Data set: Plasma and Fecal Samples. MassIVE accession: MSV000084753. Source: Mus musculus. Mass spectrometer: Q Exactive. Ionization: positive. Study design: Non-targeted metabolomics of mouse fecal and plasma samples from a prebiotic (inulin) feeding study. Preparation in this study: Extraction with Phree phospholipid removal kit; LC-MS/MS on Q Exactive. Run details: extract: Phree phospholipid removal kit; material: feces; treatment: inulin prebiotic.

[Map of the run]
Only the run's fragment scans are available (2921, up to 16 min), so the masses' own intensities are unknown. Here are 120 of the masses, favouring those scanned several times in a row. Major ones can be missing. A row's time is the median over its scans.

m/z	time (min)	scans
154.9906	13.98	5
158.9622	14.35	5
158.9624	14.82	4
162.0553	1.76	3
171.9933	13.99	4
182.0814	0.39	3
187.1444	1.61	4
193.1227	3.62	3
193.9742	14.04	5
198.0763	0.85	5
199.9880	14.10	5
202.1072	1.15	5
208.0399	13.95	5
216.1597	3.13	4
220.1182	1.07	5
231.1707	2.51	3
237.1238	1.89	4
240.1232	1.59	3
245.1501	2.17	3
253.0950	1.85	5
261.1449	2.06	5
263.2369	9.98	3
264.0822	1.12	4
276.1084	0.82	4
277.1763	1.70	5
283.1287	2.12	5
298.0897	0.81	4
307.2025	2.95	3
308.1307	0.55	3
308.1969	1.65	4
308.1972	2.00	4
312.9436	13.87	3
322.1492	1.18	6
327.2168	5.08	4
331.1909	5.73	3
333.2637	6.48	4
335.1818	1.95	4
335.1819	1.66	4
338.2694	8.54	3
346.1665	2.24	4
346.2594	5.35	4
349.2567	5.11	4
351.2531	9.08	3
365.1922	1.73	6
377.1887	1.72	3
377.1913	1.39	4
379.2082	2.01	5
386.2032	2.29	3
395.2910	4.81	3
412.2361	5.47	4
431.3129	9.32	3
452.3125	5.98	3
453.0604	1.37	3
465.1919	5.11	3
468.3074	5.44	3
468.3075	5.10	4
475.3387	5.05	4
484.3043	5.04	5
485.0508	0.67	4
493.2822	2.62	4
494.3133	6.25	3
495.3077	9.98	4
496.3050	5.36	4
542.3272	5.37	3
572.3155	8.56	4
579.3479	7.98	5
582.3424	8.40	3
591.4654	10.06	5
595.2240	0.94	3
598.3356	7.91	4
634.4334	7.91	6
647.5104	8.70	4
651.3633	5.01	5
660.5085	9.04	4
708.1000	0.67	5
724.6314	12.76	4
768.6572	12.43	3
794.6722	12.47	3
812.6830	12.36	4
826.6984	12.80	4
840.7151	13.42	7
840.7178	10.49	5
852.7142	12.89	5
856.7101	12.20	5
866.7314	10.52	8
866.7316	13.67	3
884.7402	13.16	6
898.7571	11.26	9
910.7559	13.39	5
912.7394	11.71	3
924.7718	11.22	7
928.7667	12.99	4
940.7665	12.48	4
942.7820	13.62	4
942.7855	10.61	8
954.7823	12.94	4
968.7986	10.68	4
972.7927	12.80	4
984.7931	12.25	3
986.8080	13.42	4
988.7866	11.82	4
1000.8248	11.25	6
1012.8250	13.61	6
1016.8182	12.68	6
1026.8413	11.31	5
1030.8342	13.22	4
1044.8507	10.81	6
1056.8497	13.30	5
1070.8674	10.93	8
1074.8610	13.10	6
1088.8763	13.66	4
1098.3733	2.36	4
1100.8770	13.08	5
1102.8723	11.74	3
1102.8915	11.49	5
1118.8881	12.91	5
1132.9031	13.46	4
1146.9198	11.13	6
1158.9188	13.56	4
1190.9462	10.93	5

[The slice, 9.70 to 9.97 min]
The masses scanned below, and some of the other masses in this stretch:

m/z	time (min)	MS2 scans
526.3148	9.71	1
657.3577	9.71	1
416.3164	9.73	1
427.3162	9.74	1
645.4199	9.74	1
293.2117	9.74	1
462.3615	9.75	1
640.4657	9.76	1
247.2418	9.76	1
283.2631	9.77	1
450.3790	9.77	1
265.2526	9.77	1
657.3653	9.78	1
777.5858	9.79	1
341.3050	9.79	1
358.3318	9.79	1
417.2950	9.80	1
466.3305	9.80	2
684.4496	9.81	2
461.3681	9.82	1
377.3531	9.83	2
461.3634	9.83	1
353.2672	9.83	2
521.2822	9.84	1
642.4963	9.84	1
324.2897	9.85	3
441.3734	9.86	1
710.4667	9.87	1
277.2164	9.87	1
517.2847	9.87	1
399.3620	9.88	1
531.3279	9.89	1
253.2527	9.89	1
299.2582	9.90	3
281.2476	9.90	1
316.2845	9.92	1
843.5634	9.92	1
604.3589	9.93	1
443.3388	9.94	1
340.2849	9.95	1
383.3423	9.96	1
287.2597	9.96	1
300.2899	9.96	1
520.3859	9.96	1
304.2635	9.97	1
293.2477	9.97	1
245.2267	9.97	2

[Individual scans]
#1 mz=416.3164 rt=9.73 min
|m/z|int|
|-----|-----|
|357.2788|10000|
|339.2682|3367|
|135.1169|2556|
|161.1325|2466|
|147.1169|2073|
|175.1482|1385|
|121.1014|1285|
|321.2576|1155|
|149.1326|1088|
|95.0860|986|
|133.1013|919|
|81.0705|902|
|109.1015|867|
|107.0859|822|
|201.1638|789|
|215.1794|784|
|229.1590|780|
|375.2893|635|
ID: Composition C26H42NO3+; not identified further. Confidence 0.96. Class: Steroids and steroid derivatives.
Fragment ions:
  375.2893: C24H39O3+ (loss of C2H3N)
  357.2788: C24H37O2+ (loss of C2H5NO)
  339.2682: C24H35O+ (loss of C2H7NO2)
  321.2576: C24H33+
  229.1590: C16H21O+ (loss of C10H21NO2)
  215.1794: C16H23+
  201.1638: C15H21+
  175.1482: C13H19+
  161.1325: C12H17+
  149.1326: C11H17+
  147.1169: C11H15+
  135.1169: C10H15+
  133.1013: C10H13+
  121.1014: C9H13+
  109.1015: C8H13+
  107.0859: C8H11+
  95.0860: C7H11+
  81.0705: C6H9+

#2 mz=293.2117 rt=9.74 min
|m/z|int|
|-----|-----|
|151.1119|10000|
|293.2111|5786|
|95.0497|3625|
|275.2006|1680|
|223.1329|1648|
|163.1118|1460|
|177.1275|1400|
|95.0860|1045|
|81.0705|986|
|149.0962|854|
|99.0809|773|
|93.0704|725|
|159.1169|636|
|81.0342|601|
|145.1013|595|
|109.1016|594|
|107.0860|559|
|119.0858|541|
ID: Composition C18H29O3+; not identified further. Confidence 1.00.
Fragment ions:
  293.2111: precursor
  275.2006: C18H27O2+ (loss of H2O)
  223.1329: C13H19O3+ (loss of C5H10)
  177.1275: C12H17O+ (loss of C6H12O2)
  163.1118: C11H15O+ (loss of C7H14O2)
  159.1169: C12H15+ (loss of C6H14O3)
  151.1119: C10H15O+ (loss of C8H14O2)
  149.0962: C10H13O+ (loss of C8H16O2)
  145.1013: C11H13+ (loss of C7H16O3)
  119.0858: C9H11+ (loss of C9H18O3)
  109.1016: C8H13+ (loss of C10H16O3)
  107.0860: C8H11+ (loss of C10H18O3)
  99.0809: C6H11O+ (loss of C12H18O2)
  95.0860: C7H11+ (loss of C11H18O3)
  95.0497: C6H7O+ (loss of C12H22O2)
  93.0704: C7H9+
  81.0705: C6H9+
  81.0342: C5H5O+

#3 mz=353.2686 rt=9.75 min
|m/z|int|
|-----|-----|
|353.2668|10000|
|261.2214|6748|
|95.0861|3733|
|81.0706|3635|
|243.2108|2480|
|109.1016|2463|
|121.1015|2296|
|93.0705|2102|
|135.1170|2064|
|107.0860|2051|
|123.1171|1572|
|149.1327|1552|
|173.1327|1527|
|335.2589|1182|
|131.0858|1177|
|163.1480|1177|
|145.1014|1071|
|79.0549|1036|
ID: Lipid MG 18:3 (C21H36O4, [M+H]+), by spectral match. Belongs to monoacylglycerol.
Fragment ions:
  353.2668: precursor
  335.2589: C21H35O3+ (loss of H2O)
  261.2214: C18H29O+ (loss of C3H8O3)
  243.2108: C18H27+
  173.1327: C13H17+
  163.1480: C12H19+ (loss of C9H18O4)
  149.1327: C11H17+
  145.1014: C11H13+
  135.1170: C10H15+
  131.0858: C10H11+
  123.1171: C9H15+
  121.1015: C9H13+
  109.1016: C8H13+
  107.0860: C8H11+
  95.0861: C7H11+
  93.0705: C7H9+
  81.0706: C6H9+
  79.0549: C6H7+

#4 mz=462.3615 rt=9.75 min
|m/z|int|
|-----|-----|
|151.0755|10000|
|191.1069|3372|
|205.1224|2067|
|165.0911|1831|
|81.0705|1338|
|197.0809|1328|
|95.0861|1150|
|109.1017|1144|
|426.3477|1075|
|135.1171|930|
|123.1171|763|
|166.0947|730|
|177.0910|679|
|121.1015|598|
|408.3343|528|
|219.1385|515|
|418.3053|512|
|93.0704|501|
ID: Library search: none. Formula candidates: C25H52NO4S+ 0.44. Low-mass fragments fit 135.1171 C10H15+, 123.1171 C9H15+, 121.1015 C9H13+, 109.1017 C8H13+, 95.0861 C7H11+, 93.0704 C7H9+, 81.0705 C6H9+.

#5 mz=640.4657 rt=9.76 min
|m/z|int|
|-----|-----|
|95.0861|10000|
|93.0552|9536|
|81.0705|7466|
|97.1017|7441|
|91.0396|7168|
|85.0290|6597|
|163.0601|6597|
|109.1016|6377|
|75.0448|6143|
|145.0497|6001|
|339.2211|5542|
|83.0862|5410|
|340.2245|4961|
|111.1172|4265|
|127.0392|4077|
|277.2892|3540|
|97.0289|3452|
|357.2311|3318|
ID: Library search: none. No confident formula. Low-mass fragments fit 127.0392 C6H7O3+, 111.1172 C8H15+, 109.1016 C8H13+, 97.1017 C7H13+, 97.0289 C5H5O2+, 95.0861 C7H11+, 93.0552 C3H9O3+, 91.0396 C3H7O3+, 85.0290 C4H5O2+, 83.0862 C6H11+, 81.0705 C6H9+, 75.0448 C3H7O2+.

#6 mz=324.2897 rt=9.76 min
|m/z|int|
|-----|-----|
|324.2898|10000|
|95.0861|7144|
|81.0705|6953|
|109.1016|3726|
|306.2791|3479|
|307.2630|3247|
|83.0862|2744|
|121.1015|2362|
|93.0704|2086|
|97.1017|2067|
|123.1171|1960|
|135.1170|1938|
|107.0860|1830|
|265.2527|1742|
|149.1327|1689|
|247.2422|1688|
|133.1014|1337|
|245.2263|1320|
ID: Composition C20H38NO2+; not identified further. Confidence 0.99.
Fragment ions:
  324.2898: precursor
  307.2630: C20H35O2+ (loss of NH3)
  306.2791: C20H36NO+ (loss of H2O)
  265.2527: C18H33O+ (loss of C2H5NO)
  247.2422: C18H31+ (loss of C2H7NO2)
  245.2263: C18H29+
  149.1327: C11H17+ (loss of C9H21NO2)
  135.1170: C10H15+ (loss of C10H23NO2)
  133.1014: C10H13+
  123.1171: C9H15+
  121.1015: C9H13+
  109.1016: C8H13+
  107.0860: C8H11+
  97.1017: C7H13+
  95.0861: C7H11+
  93.0704: C7H9+
  83.0862: C6H11+
  81.0705: C6H9+

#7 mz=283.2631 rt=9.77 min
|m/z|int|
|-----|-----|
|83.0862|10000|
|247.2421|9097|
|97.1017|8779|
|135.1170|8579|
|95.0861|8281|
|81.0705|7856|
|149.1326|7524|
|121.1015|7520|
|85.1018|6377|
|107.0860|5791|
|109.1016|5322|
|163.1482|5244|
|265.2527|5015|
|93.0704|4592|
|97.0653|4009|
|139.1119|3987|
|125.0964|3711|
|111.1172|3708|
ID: Composition C18H35O2+; not identified further. Confidence 1.00.
Fragment ions:
  265.2527: C18H33O+ (loss of H2O)
  247.2421: C18H31+ (loss of 2 H2O)
  149.1326: C11H17+
  139.1119: C9H15O+ (loss of C9H20O)
  135.1170: C10H15+
  125.0964: C8H13O+ (loss of C10H22O)
  121.1015: C9H13+
  111.1172: C8H15+ (loss of C10H20O2)
  109.1016: C8H13+ (loss of C10H22O2)
  107.0860: C8H11+
  97.1017: C7H13+ (loss of C11H22O2)
  97.0653: C6H9O+ (loss of C12H26O)
  95.0861: C7H11+ (loss of C11H24O2)
  93.0704: C7H9+
  85.1018: C6H13+ (loss of C12H22O2)
  83.0862: C6H11+
  81.0705: C6H9+

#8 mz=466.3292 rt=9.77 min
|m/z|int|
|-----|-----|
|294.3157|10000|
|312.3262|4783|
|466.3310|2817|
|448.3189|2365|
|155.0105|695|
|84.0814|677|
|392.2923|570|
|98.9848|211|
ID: C23H49NO6P+; most likely C23H48NO6P as [M+H]+. No structure assigned. Confidence 0.97. Class: Glycerophospholipids.
Fragment ions:
  466.3310: precursor
  448.3189: C23H47NO5P+ (loss of H2O)
  392.2923: C20H43NO4P+ (loss of C3H6O2)
  312.3262: C20H42NO+ (loss of C3H7O5P)
  294.3157: C20H40N+ (loss of C3H9O6P)
  155.0105: C3H8O5P+
  84.0814: C5H10N+

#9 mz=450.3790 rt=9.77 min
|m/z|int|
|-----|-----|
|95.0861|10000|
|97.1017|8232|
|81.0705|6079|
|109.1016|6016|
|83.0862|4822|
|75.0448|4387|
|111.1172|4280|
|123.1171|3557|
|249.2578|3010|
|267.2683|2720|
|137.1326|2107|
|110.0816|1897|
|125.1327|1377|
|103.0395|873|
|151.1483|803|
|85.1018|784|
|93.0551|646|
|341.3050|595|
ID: C24H52NO6+; most likely C24H48O6 as [M+NH4]+. No structure assigned. Confidence 0.94.
Fragment ions:
  341.3050: C21H41O3+
  151.1483: C11H19+
  137.1326: C10H17+
  125.1327: C9H17+
  123.1171: C9H15+
  111.1172: C8H15+
  109.1016: C8H13+
  103.0395: C4H7O3+
  97.1017: C7H13+
  95.0861: C7H11+
  93.0551: C3H9O3+
  85.1018: C6H13+
  83.0862: C6H11+
  81.0705: C6H9+
  75.0448: C3H7O2+

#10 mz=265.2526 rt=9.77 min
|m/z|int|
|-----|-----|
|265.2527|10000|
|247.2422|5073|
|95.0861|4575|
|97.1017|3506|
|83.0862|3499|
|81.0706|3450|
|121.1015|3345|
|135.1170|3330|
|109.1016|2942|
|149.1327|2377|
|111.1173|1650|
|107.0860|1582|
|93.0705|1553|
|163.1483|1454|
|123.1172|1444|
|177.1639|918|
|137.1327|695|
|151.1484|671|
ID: Composition C18H33O+; not identified further. Confidence 1.00. Class: Fatty Acyls.
Fragment ions:
  265.2527: precursor
  247.2422: C18H31+ (loss of H2O)
  177.1639: C13H21+ (loss of C5H12O)
  163.1483: C12H19+ (loss of C6H14O)
  151.1484: C11H19+ (loss of C7H14O)
  149.1327: C11H17+ (loss of C7H16O)
  137.1327: C10H17+ (loss of C8H16O)
  135.1170: C10H15+ (loss of C8H18O)
  123.1172: C9H15+ (loss of C9H18O)
  121.1015: C9H13+ (loss of C9H20O)
  111.1173: C8H15+ (loss of C10H18O)
  109.1016: C8H13+ (loss of C10H20O)
  107.0860: C8H11+ (loss of C10H22O)
  97.1017: C7H13+ (loss of C11H20O)
  95.0861: C7H11+ (loss of C11H22O)
  93.0705: C7H9+ (loss of C11H24O)
  83.0862: C6H11+ (loss of C12H22O)
  81.0706: C6H9+ (loss of C12H24O)

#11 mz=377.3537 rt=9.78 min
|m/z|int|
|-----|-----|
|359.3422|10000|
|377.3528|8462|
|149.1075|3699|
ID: C24H45N2O+; most likely C24H44N2O as [M+H]+. No structure assigned. Confidence 0.92.
Fragment ions:
  377.3528: precursor
  359.3422: C24H43N2+ (loss of H2O)
  149.1075: C9H13N2+

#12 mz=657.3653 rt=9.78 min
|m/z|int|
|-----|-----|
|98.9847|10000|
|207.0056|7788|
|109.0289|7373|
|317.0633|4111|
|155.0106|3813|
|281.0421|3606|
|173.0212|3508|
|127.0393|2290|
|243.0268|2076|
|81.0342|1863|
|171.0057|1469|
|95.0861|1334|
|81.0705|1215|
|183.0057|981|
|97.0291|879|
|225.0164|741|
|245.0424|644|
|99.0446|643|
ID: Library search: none. No confident formula. Low-mass fragments fit 127.0393 C6H7O3+, 109.0289 C6H5O2+, 99.0446 C5H7O2+, 97.0291 C5H5O2+, 95.0861 C7H11+, 81.0705 C6H9+, 81.0342 C5H5O+.

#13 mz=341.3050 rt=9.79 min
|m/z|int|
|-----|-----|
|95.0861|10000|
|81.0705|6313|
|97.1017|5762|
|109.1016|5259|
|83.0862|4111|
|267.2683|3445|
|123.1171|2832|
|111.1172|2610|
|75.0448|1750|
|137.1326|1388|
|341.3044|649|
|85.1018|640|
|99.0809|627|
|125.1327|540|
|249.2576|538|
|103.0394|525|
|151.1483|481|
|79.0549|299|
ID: Composition C21H41O3+; not identified further. Confidence 1.00.
Fragment ions:
  341.3044: precursor
  267.2683: C18H35O+ (loss of C3H6O2)
  249.2576: C18H33+ (loss of C3H8O3)
  151.1483: C11H19+ (loss of C10H22O3)
  137.1326: C10H17+
  125.1327: C9H17+
  123.1171: C9H15+
  111.1172: C8H15+
  109.1016: C8H13+
  103.0394: C4H7O3+
  99.0809: C6H11O+
  97.1017: C7H13+
  95.0861: C7H11+
  85.1018: C6H13+
  83.0862: C6H11+
  81.0705: C6H9+
  75.0448: C3H7O2+

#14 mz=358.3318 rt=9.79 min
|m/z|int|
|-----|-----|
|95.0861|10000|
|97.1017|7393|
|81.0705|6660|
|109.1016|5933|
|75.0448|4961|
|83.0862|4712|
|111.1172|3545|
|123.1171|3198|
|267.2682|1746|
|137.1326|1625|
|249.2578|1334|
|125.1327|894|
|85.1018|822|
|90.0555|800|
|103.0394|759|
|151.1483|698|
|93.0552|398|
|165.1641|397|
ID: Composition C21H44NO3+; not identified further. Confidence 0.99.
Fragment ions:
  267.2682: C18H35O+ (loss of C3H9NO2)
  249.2578: C18H33+
  151.1483: C11H19+
  137.1326: C10H17+
  125.1327: C9H17+
  123.1171: C9H15+
  111.1172: C8H15+
  109.1016: C8H13+
  103.0394: C4H7O3+
  97.1017: C7H13+
  95.0861: C7H11+
  85.1018: C6H13+
  83.0862: C6H11+
  81.0705: C6H9+
  75.0448: C3H7O2+

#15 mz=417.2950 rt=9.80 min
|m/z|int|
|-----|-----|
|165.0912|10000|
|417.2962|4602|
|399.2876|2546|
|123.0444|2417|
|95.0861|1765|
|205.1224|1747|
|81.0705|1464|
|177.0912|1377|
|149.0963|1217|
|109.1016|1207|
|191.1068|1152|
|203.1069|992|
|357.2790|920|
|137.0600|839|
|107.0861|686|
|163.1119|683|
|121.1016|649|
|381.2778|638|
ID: Formula only (level 4): C21H40N2O6, [M+H]+.
Fragment ions:
  417.2962: precursor
  399.2876: C21H39N2O5+ (loss of H2O)
  205.1224: C13H17O2+
  203.1069: C13H15O2+
  191.1068: C12H15O2+
  177.0912: C11H13O2+
  165.0912: C10H13O2+
  163.1119: C11H15O+
  149.0963: C10H13O+
  137.0600: C8H9O2+
  123.0444: C7H7O2+
  121.1016: C9H13+
  109.1016: C8H13+
  107.0861: C8H11+
  95.0861: C7H11+
  81.0705: C6H9+

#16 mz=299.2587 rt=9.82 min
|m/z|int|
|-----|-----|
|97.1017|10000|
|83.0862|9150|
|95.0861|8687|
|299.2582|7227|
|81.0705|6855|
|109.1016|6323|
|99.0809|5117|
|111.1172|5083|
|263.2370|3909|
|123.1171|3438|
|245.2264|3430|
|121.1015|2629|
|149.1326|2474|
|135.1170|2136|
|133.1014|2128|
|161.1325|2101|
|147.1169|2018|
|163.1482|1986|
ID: Composition C18H35O3+; not identified further. Confidence 1.00.
Fragment ions:
  299.2582: precursor
  263.2370: C18H31O+ (loss of 2 H2O)
  245.2264: C18H29+ (loss of 3 H2O)
  163.1482: C12H19+
  161.1325: C12H17+
  149.1326: C11H17+
  147.1169: C11H15+
  135.1170: C10H15+
  133.1014: C10H13+
  123.1171: C9H15+ (loss of C9H20O3)
  121.1015: C9H13+
  111.1172: C8H15+ (loss of C10H20O3)
  109.1016: C8H13+ (loss of C10H22O3)
  99.0809: C6H11O+
  97.1017: C7H13+
  95.0861: C7H11+
  83.0862: C6H11+
  81.0705: C6H9+

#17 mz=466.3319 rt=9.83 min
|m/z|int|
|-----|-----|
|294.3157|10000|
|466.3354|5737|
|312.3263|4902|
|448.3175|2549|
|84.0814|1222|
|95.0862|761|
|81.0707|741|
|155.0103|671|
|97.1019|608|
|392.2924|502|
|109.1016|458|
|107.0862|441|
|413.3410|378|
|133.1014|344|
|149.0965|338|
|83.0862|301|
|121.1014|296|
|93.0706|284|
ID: Level 4: C30H44NO3+.
Fragment ions:
  466.3354: precursor
  109.1016: C8H13+
  107.0862: C8H11+
  97.1019: C7H13+
  95.0862: C7H11+
  84.0814: C5H10N+
  81.0707: C6H9+

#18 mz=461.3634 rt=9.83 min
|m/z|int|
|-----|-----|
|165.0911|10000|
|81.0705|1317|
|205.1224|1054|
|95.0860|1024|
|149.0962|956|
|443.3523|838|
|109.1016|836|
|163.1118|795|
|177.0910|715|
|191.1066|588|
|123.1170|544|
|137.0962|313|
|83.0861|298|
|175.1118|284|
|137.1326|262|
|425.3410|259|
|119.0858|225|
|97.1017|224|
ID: Composition C29H49O4+; not identified further. Confidence 1.00.
Fragment ions:
  443.3523: C29H47O3+ (loss of H2O)
  205.1224: C13H17O2+
  191.1066: C12H15O2+
  177.0910: C11H13O2+
  165.0911: C10H13O2+
  163.1118: C11H15O+
  149.0962: C10H13O+
  123.1170: C9H15+
  109.1016: C8H13+
  95.0860: C7H11+
  81.0705: C6H9+

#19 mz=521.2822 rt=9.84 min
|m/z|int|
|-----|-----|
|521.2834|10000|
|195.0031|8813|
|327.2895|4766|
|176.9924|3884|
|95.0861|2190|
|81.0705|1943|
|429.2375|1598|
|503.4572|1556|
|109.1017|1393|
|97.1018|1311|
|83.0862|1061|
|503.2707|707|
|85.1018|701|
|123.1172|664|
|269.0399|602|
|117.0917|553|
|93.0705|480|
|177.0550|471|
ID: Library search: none. No confident formula. Low-mass fragments fit 123.1172 C9H15+, 117.0917 C6H13O2+, 109.1017 C8H13+, 97.1018 C7H13+, 95.0861 C7H11+, 93.0705 C7H9+, 85.1018 C6H13+, 83.0862 C6H11+, 81.0705 C6H9+.

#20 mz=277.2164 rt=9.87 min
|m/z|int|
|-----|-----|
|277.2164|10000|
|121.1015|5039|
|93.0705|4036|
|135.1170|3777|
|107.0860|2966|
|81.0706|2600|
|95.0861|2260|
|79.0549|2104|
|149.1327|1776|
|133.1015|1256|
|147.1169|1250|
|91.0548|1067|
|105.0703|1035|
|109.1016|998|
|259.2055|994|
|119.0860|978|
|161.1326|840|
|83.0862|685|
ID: Composition C18H29O2+; not identified further. Confidence 1.00.
Fragment ions:
  277.2164: precursor
  259.2055: C18H27O+ (loss of H2O)
  161.1326: C12H17+ (loss of C6H12O2)
  149.1327: C11H17+ (loss of C7H12O2)
  147.1169: C11H15+ (loss of C7H14O2)
  135.1170: C10H15+ (loss of C8H14O2)
  133.1015: C10H13+ (loss of C8H16O2)
  121.1015: C9H13+ (loss of C9H16O2)
  119.0860: C9H11+ (loss of C9H18O2)
  109.1016: C8H13+ (loss of C10H16O2)
  107.0860: C8H11+ (loss of C10H18O2)
  105.0703: C8H9+ (loss of C10H20O2)
  95.0861: C7H11+ (loss of C11H18O2)
  93.0705: C7H9+ (loss of C11H20O2)
  91.0548: C7H7+ (loss of C11H22O2)
  83.0862: C6H11+ (loss of C12H18O2)
  81.0706: C6H9+ (loss of C12H20O2)
  79.0549: C6H7+ (loss of C12H22O2)

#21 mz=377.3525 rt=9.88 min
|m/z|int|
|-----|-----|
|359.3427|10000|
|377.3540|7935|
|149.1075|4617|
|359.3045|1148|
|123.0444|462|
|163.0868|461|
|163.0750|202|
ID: C24H45N2O+; most likely C24H44N2O as [M+H]+. No structure assigned. Confidence 0.82.
Fragment ions:
  377.3540: precursor
  359.3427: C24H43N2+ (loss of H2O)
  149.1075: C9H13N2+

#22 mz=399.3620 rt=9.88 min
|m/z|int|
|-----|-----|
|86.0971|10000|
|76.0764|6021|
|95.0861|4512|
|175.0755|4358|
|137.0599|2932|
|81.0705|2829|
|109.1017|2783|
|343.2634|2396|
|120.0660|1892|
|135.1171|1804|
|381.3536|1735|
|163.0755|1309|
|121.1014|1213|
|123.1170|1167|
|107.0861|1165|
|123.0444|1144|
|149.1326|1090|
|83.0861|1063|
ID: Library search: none. No confident formula. Losses from the precursor: H2O to 381.3536. Low-mass fragments fit 149.1326 C11H17+, 135.1171 C10H15+, 123.1170 C9H15+, 123.0444 C7H7O2+, 121.1014 C9H13+, 120.0660 C4H10NO3+, 109.1017 C8H13+, 107.0861 C8H11+, 95.0861 C7H11+, 86.0971 C5H12N+, 83.0861 C6H11+, 81.0705 C6H9+, 76.0764 C3H10NO+. Possible markers: 86.0971 (leucine or isoleucine immonium).

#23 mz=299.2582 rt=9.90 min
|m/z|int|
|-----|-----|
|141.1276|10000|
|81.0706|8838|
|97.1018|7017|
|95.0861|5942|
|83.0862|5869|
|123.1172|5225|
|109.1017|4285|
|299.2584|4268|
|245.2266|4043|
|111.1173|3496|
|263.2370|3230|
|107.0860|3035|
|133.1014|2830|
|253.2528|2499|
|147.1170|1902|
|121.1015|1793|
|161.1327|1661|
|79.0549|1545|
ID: Composition C18H35O3+; not identified further. Confidence 1.00.
Fragment ions:
  299.2584: precursor
  263.2370: C18H31O+ (loss of 2 H2O)
  253.2528: C17H33O+ (loss of CH2O2)
  245.2266: C18H29+ (loss of 3 H2O)
  161.1327: C12H17+
  147.1170: C11H15+
  141.1276: C9H17O+ (loss of C9H18O2)
  133.1014: C10H13+
  123.1172: C9H15+ (loss of C9H20O3)
  121.1015: C9H13+
  111.1173: C8H15+ (loss of C10H20O3)
  109.1017: C8H13+ (loss of C10H22O3)
  107.0860: C8H11+
  97.1018: C7H13+
  95.0861: C7H11+
  83.0862: C6H11+
  81.0706: C6H9+
  79.0549: C6H7+

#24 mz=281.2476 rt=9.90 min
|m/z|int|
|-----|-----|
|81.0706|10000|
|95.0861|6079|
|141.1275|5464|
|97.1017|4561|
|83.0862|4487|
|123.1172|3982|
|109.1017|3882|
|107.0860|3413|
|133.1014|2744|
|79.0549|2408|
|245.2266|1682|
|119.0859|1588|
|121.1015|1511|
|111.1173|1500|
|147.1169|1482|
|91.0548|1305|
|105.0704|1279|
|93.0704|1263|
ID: Composition C18H33O2+; not identified further. Confidence 1.00.
Fragment ions:
  245.2266: C18H29+ (loss of 2 H2O)
  147.1169: C11H15+
  141.1275: C9H17O+ (loss of C9H16O)
  133.1014: C10H13+
  123.1172: C9H15+ (loss of C9H18O2)
  121.1015: C9H13+ (loss of C9H20O2)
  119.0859: C9H11+
  111.1173: C8H15+ (loss of C10H18O2)
  109.1017: C8H13+ (loss of C10H20O2)
  107.0860: C8H11+ (loss of C10H22O2)
  105.0704: C8H9+
  97.1017: C7H13+ (loss of C11H20O2)
  95.0861: C7H11+ (loss of C11H22O2)
  93.0704: C7H9+ (loss of C11H24O2)
  91.0548: C7H7+
  83.0862: C6H11+ (loss of C12H22O2)
  81.0706: C6H9+
  79.0549: C6H7+

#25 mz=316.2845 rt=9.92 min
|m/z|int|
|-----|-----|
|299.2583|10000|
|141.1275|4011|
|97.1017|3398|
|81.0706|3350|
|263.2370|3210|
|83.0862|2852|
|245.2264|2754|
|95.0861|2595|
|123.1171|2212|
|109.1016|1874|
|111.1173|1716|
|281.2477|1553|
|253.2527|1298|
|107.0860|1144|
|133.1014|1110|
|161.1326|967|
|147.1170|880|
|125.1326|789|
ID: Composition C18H38NO3+; not identified further. Confidence 1.00. Class: Fatty Acyls.
Fragment ions:
  299.2583: C18H35O3+ (loss of NH3)
  281.2477: C18H33O2+ (loss of H2O + NH3)
  263.2370: C18H31O+ (loss of 2 H2O + NH3)
  253.2527: C17H33O+ (loss of CH5NO2)
  245.2264: C18H29+
  161.1326: C12H17+
  147.1170: C11H15+
  141.1275: C9H17O+ (loss of C9H21NO2)
  133.1014: C10H13+
  125.1326: C9H17+ (loss of C9H21NO3)
  123.1171: C9H15+
  111.1173: C8H15+
  109.1016: C8H13+
  107.0860: C8H11+
  97.1017: C7H13+
  95.0861: C7H11+
  83.0862: C6H11+
  81.0706: C6H9+

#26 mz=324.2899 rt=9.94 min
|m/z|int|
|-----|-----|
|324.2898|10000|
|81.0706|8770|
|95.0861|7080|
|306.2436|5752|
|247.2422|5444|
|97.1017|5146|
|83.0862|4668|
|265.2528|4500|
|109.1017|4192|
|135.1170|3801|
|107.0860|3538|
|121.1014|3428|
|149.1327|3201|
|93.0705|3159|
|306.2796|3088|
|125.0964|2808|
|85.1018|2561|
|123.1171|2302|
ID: Composition C20H38NO2+; not identified further. Confidence 0.98.
Fragment ions:
  324.2898: precursor
  306.2796: C20H36NO+ (loss of H2O)
  265.2528: C18H33O+ (loss of C2H5NO)
  247.2422: C18H31+ (loss of C2H7NO2)
  149.1327: C11H17+ (loss of C9H21NO2)
  135.1170: C10H15+ (loss of C10H23NO2)
  125.0964: C8H13O+ (loss of C12H25NO)
  123.1171: C9H15+
  121.1014: C9H13+
  109.1017: C8H13+
  107.0860: C8H11+
  97.1017: C7H13+
  95.0861: C7H11+
  93.0705: C7H9+
  85.1018: C6H13+
  83.0862: C6H11+
  81.0706: C6H9+

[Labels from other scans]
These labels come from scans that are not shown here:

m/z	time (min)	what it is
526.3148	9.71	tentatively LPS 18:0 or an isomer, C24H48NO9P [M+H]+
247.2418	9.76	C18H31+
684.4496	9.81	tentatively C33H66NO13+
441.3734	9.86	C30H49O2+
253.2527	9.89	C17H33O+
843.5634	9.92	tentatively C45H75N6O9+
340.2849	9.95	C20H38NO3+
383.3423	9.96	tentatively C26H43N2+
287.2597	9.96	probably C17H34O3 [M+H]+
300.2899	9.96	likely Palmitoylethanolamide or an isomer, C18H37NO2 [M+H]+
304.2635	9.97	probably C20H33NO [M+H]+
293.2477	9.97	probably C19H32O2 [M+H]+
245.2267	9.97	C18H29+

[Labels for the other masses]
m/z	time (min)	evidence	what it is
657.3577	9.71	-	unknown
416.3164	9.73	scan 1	C26H42NO3+
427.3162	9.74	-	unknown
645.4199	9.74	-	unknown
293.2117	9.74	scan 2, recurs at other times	C18H29O3+ (perhaps background, or a peak's tail)
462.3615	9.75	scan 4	unknown
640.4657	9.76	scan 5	unknown
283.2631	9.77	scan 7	C18H35O2+
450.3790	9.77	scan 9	probably C24H48O6 [M+NH4]+
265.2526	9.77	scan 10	C18H33O+
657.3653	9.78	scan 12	unknown
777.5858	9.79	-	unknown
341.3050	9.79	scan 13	C21H41O3+
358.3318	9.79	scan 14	C21H44NO3+
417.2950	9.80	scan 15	probably C21H40N2O6 [M+H]+
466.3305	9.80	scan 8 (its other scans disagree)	probably C23H48NO6P [M+H]+
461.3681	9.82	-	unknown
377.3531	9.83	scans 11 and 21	probably C24H44N2O [M+H]+
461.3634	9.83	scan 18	C29H49O4+
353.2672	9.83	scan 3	putatively MG 18:3, C21H36O4 [M+H]+
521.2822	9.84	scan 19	unknown
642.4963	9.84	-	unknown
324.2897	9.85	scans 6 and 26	C20H38NO2+
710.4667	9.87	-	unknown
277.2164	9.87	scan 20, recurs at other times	C18H29O2+ (perhaps background, or a peak's tail)
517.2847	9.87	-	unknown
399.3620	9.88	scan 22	unknown
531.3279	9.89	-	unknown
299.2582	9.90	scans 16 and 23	C18H35O3+
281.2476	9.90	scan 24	C18H33O2+
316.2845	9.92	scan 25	C18H38NO3+
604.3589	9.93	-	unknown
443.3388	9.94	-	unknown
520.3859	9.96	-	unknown